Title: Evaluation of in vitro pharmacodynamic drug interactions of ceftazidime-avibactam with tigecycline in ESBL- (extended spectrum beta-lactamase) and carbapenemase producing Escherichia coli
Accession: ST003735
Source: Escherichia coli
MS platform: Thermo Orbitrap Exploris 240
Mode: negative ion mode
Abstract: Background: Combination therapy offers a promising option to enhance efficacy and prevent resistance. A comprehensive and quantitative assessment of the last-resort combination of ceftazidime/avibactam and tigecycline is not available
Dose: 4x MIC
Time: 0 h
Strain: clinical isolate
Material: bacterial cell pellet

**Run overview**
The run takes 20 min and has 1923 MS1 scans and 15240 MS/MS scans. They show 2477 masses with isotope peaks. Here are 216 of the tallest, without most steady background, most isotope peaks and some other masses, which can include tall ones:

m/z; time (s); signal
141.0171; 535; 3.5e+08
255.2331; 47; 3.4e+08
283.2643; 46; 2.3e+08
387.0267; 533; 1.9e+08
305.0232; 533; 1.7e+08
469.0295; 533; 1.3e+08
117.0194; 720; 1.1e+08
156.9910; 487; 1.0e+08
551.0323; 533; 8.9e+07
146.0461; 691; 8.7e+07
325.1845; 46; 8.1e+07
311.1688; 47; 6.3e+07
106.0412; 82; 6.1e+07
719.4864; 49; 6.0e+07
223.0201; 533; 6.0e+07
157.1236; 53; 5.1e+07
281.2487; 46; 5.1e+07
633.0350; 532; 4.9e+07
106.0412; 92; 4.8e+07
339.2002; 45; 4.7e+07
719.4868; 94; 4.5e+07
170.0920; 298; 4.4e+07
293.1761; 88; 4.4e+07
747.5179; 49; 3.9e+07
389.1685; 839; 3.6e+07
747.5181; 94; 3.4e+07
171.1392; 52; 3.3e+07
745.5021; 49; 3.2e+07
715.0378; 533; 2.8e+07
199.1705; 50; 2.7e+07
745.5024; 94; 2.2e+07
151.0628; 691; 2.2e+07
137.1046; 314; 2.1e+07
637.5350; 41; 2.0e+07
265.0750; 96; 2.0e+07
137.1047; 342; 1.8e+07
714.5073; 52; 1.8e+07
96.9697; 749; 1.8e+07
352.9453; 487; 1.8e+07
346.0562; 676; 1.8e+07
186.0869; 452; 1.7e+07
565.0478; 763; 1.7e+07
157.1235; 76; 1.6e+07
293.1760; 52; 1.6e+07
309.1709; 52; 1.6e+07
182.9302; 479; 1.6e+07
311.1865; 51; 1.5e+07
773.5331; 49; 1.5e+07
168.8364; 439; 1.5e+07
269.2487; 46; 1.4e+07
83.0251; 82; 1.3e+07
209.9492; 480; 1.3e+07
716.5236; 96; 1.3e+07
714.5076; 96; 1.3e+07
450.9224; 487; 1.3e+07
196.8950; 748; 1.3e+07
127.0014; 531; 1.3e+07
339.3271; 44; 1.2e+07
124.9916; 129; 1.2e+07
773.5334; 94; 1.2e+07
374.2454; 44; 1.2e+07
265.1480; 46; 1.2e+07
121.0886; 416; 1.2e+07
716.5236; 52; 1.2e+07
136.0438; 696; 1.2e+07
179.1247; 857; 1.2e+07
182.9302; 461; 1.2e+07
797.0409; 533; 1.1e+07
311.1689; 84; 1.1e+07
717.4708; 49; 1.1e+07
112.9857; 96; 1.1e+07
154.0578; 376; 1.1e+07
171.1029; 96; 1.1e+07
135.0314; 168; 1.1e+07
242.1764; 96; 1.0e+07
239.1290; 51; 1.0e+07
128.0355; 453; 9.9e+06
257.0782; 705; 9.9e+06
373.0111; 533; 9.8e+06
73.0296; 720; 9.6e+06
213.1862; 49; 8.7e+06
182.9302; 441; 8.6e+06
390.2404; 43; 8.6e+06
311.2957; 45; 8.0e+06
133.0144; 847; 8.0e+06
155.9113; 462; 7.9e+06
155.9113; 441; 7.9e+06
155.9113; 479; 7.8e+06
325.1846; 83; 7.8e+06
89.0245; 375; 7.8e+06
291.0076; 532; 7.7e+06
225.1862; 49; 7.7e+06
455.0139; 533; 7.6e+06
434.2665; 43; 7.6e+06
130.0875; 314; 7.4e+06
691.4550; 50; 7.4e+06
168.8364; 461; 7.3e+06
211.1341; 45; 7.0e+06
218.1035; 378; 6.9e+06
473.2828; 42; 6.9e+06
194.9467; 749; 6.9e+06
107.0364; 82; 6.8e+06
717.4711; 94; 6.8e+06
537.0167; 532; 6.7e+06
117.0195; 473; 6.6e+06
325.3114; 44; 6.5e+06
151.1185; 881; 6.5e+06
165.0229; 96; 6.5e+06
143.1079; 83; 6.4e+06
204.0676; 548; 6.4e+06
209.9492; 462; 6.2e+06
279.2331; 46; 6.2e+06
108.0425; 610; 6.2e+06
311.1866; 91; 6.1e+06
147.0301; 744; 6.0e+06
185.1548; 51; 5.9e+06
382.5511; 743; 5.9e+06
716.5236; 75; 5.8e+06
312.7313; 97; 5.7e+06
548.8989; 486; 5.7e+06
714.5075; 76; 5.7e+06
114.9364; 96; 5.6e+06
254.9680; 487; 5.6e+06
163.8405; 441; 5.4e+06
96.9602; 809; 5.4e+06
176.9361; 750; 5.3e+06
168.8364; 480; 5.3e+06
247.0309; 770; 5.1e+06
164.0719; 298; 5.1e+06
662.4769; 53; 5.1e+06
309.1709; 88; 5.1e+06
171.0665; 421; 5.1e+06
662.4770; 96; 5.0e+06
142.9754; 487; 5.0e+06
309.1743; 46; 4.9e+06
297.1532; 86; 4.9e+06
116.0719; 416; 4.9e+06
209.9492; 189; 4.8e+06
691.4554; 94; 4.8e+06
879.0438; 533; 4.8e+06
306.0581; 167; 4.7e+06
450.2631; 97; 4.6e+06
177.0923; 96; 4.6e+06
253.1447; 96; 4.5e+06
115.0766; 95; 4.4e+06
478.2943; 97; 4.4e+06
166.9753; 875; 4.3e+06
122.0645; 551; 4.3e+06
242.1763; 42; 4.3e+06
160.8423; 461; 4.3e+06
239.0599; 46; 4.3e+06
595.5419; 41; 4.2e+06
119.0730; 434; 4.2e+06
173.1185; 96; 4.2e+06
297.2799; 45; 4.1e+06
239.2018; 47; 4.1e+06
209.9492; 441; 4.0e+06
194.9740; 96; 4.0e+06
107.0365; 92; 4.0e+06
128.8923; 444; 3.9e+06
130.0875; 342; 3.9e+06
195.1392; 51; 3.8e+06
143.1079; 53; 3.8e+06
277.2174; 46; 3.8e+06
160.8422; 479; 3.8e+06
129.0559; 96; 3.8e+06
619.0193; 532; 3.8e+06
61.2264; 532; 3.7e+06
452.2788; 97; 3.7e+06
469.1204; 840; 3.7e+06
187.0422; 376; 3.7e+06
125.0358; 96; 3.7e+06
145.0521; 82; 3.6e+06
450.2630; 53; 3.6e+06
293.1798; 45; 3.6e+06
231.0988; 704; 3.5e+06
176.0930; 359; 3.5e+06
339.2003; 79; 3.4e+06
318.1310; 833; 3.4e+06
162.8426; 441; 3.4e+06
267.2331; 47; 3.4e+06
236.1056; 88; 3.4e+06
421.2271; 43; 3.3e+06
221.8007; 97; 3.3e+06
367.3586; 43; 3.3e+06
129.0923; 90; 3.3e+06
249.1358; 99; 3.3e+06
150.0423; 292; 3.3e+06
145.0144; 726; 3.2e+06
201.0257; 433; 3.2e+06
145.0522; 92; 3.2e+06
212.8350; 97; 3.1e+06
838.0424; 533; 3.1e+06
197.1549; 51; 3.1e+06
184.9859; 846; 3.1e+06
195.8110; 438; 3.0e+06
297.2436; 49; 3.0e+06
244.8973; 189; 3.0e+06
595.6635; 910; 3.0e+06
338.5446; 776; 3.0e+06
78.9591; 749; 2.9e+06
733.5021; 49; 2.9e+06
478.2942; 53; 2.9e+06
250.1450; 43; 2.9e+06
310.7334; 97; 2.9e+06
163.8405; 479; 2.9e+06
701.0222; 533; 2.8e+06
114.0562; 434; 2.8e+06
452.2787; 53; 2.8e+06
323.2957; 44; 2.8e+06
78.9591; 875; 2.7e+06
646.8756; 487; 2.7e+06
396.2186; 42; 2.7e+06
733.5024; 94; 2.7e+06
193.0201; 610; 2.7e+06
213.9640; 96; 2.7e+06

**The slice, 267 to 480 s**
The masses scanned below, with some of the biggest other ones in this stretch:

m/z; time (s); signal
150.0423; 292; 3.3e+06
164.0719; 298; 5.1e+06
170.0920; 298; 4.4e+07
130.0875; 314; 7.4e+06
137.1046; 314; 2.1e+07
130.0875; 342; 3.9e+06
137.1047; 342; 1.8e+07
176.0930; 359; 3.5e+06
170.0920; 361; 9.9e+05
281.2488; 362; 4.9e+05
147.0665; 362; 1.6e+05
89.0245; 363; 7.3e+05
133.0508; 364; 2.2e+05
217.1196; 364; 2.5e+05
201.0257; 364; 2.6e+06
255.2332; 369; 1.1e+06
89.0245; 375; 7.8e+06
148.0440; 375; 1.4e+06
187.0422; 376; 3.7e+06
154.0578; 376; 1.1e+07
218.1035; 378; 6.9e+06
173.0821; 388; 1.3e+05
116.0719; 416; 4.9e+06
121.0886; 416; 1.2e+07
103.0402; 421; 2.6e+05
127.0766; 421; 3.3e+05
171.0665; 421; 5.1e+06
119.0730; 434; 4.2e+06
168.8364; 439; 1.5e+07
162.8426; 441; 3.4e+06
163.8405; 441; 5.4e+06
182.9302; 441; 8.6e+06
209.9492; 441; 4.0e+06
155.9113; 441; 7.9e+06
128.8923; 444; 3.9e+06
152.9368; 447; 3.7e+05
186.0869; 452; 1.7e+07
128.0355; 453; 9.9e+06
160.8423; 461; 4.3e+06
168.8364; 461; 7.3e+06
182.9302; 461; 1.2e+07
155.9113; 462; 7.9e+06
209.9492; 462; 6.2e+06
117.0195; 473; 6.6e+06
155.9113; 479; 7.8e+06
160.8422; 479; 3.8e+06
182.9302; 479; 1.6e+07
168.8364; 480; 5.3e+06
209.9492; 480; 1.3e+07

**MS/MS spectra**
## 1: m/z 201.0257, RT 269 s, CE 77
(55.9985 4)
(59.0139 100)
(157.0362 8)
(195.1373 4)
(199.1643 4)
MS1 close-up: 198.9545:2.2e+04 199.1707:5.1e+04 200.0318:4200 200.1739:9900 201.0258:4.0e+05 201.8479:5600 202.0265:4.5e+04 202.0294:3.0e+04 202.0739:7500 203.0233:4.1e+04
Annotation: Formula candidates: C5H13O4S2-, score 0.08. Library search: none.

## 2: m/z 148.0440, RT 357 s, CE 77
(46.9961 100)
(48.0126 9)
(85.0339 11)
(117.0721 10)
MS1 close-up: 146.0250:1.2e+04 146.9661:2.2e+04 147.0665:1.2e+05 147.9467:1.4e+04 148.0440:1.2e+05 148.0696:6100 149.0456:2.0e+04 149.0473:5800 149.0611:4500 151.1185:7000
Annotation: Tentative composition C5H10NO2S-.
Fragment ions:
- 46.9961 CH3S- (loss of C4H7NO2)

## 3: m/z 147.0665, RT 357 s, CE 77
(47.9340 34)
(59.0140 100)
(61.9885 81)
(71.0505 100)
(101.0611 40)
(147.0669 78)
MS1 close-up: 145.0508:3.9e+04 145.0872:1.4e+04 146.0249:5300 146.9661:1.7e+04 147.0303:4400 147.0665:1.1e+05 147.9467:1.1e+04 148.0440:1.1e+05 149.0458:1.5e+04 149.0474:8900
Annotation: Composition C6H11O4-; not identified further.
Fragment ions:
- 147.0669 C6H11O4- (precursor)
- 101.0611 C5H9O2- (loss of CH2O2)
- 71.0505 C4H7O- (loss of C2H4O3)
- 59.0140 C2H3O2- (loss of C4H8O2)

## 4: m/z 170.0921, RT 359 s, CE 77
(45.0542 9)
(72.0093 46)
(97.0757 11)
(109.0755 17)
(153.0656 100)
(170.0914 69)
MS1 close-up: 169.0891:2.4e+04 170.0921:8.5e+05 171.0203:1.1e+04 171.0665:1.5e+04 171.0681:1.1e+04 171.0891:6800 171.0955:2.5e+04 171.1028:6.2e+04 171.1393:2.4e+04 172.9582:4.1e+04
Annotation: Mass differences fit NH3 to 153.0656. No formula scored well. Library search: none.

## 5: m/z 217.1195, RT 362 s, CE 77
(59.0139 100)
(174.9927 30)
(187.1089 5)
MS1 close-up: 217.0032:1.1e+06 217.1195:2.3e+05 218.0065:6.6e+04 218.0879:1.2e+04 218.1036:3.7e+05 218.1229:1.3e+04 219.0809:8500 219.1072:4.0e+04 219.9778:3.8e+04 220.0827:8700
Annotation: Composition C9H17N2O4-; not identified further.
Fragment ions:
- 187.1089 C8H15N2O3- (loss of CH2O)
- 59.0139 C2H3O2- (loss of C7H14N2O2)

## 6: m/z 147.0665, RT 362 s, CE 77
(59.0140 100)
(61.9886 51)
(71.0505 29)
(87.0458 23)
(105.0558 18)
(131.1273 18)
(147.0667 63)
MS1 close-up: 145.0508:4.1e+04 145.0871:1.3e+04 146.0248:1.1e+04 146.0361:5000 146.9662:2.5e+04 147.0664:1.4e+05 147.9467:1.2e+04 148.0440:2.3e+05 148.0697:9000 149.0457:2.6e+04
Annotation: Composition C6H11O4-; not identified further.
Fragment ions:
- 147.0667 C6H11O4- (precursor)
- 105.0558 C4H9O3- (loss of C2H2O)
- 87.0458 C4H7O2- (loss of C2H4O2)
- 71.0505 C4H7O- (loss of C2H4O3)
- 59.0140 C2H3O2- (loss of C4H8O2)

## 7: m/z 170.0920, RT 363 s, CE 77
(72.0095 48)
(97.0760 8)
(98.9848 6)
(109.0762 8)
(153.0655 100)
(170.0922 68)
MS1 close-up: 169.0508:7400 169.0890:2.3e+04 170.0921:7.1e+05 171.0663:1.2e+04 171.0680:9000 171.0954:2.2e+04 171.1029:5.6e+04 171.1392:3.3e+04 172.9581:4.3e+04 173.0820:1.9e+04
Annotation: Mass differences fit NH3 to 153.0655. No formula scored well. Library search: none.

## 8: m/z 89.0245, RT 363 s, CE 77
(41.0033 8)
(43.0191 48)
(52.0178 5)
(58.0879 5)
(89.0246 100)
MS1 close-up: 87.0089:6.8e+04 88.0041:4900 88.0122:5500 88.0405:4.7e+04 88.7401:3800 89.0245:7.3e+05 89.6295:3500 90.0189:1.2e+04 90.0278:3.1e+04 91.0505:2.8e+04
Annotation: Composition C3H5O3-; not identified further.
Fragment ions:
- 89.0246 C3H5O3- (precursor)
- 43.0191 C2H3O- (loss of CH2O2)
- 41.0033 C2HO- (loss of CH4O2)

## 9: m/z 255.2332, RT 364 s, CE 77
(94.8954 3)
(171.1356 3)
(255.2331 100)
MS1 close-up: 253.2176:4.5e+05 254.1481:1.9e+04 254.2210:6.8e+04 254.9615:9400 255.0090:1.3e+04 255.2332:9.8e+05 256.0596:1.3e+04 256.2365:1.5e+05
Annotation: Tentative composition C16H31O2-. A better scan would help confirm this.

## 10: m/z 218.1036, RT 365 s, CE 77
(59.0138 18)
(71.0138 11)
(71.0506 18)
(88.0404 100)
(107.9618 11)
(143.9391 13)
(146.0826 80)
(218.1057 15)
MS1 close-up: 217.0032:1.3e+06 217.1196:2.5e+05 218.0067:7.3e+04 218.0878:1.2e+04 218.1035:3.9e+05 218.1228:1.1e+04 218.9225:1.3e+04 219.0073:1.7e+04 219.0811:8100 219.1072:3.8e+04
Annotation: [M-H]- of pantothenic acid (C9H17NO5); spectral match. CC(C)(CO)C(O)C(=O)NCCC(=O)O.
Fragment ions:
- 218.1057 C9H16NO5- (precursor)
- 146.0826 C6H12NO3- (*NC(=O)C(O)C(C)(C)CO)
- 88.0404 C3H6NO2- (loss of C6H10O3)
- 71.0506 C4H7O- (*C(C)(C)CO)
- 71.0138 C3H3O2- (loss of C6H13NO3)
- 59.0138 C2H3O2- acetate or sugar cross-ring ion

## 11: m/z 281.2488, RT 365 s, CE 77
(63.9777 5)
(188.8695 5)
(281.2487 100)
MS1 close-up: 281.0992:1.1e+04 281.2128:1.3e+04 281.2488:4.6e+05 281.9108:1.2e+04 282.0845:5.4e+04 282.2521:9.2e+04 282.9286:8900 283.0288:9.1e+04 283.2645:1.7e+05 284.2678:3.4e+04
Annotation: Composition C18H33O2-; not identified further. A better scan would help confirm this.

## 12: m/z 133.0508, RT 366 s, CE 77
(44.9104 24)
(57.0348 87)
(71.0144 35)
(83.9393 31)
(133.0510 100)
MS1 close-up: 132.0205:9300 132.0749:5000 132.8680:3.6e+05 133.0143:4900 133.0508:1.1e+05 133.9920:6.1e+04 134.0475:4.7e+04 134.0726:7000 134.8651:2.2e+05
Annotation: Composition C5H9O4-; not identified further. The spectrum may be mixed.
Fragment ions:
- 133.0510 C5H9O4- (precursor)
- 71.0144 C3H3O2- (loss of C2H6O2)
- 57.0348 C3H5O- (loss of C2H4O3)

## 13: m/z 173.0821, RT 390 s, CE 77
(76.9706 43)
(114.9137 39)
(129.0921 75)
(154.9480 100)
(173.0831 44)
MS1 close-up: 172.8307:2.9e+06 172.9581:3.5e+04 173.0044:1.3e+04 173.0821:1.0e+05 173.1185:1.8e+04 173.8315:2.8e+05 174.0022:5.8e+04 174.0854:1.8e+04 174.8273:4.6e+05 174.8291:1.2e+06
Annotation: Likely formula C8H14O4 ([M-H]-, ion C8H13O4-). The spectrum may be mixed.

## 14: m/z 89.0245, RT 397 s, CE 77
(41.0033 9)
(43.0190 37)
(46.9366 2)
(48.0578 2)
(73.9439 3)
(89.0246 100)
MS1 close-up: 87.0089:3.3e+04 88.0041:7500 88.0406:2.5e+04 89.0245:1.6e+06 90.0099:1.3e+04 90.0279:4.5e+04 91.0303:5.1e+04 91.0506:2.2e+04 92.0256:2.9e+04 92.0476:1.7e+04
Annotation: Composition C3H5O3-; not identified further. Likely class: Hydroxy acids and derivatives.
Fragment ions:
- 89.0246 C3H5O3- (precursor)
- 43.0190 C2H3O- (loss of CH2O2)
- 41.0033 C2HO- (loss of CH4O2)

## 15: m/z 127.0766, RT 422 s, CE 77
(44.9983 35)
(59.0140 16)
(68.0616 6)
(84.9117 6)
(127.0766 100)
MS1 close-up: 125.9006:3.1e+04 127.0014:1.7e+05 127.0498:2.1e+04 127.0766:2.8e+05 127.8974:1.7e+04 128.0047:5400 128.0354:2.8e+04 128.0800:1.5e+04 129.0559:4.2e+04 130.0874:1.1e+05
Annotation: Likely formula C7H12O2 ([M-H]-, ion C7H11O2-).
Fragment ions:
- 127.0766 C7H11O2- (precursor)
- 59.0140 C2H3O2- (loss of C5H8)
- 44.9983 CHO2- (loss of C6H10)

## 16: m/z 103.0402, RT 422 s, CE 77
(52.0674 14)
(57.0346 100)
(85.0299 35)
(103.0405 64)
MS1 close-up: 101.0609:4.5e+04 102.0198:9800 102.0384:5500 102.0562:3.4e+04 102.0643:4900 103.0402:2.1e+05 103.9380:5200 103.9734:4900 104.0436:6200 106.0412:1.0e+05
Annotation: Composition C4H7O3-; not identified further.
Fragment ions:
- 103.0405 C4H7O3- (precursor)
- 85.0299 C4H5O2- (loss of H2O)
- 57.0346 C3H5O- (loss of CH2O2)

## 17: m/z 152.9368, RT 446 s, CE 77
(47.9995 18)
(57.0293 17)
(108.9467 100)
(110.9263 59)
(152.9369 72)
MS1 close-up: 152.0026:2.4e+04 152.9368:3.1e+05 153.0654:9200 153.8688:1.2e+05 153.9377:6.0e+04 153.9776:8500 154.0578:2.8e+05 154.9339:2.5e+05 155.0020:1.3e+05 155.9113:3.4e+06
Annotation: Reads as inorganic or metal-containing ion.

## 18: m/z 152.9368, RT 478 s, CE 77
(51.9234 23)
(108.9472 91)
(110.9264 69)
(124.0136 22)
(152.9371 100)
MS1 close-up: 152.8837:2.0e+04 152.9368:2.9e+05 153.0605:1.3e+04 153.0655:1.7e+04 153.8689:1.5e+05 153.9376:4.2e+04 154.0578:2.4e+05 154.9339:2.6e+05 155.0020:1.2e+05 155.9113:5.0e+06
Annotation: Reads as inorganic or metal-containing ion.

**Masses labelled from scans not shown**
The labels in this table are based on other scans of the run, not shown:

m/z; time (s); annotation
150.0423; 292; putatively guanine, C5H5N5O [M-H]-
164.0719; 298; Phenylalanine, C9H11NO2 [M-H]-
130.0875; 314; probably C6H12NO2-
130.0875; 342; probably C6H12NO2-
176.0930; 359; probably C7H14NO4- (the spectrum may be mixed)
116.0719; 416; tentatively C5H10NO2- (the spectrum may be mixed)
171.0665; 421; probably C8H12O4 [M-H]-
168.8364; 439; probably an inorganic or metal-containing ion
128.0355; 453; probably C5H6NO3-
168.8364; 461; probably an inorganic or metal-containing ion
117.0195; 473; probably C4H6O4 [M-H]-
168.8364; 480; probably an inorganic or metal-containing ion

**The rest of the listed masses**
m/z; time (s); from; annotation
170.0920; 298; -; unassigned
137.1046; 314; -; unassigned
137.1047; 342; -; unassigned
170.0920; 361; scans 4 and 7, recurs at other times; unassigned (perhaps background, or a peak's tail)
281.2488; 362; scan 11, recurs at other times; probably C18H33O2- (perhaps background, or a peak's tail)
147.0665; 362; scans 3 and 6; C6H11O4-
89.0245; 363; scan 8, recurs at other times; C3H5O3- (perhaps background, or a peak's tail)
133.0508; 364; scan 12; C5H9O4- (the spectrum may be mixed)
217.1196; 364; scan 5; C9H17N2O4-
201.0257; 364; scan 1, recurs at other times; unassigned (perhaps background, or a peak's tail)
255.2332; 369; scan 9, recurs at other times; tentatively C16H31O2- (perhaps background, or a peak's tail)
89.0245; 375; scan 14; C3H5O3-
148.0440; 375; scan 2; tentatively C5H10NO2S-
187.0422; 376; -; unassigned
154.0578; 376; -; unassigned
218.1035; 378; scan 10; putatively pantothenic acid, C9H17NO5 [M-H]-
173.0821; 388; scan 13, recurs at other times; probably C8H14O4 [M-H]- (the spectrum may be mixed) (perhaps background, or a peak's tail)
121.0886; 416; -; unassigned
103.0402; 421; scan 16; C4H7O3-
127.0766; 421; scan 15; probably C7H12O2 [M-H]-
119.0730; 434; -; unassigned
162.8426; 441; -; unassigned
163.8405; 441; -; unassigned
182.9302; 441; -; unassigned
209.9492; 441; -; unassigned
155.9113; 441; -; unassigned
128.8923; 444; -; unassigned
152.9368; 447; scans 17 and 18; probably an inorganic or metal-containing ion
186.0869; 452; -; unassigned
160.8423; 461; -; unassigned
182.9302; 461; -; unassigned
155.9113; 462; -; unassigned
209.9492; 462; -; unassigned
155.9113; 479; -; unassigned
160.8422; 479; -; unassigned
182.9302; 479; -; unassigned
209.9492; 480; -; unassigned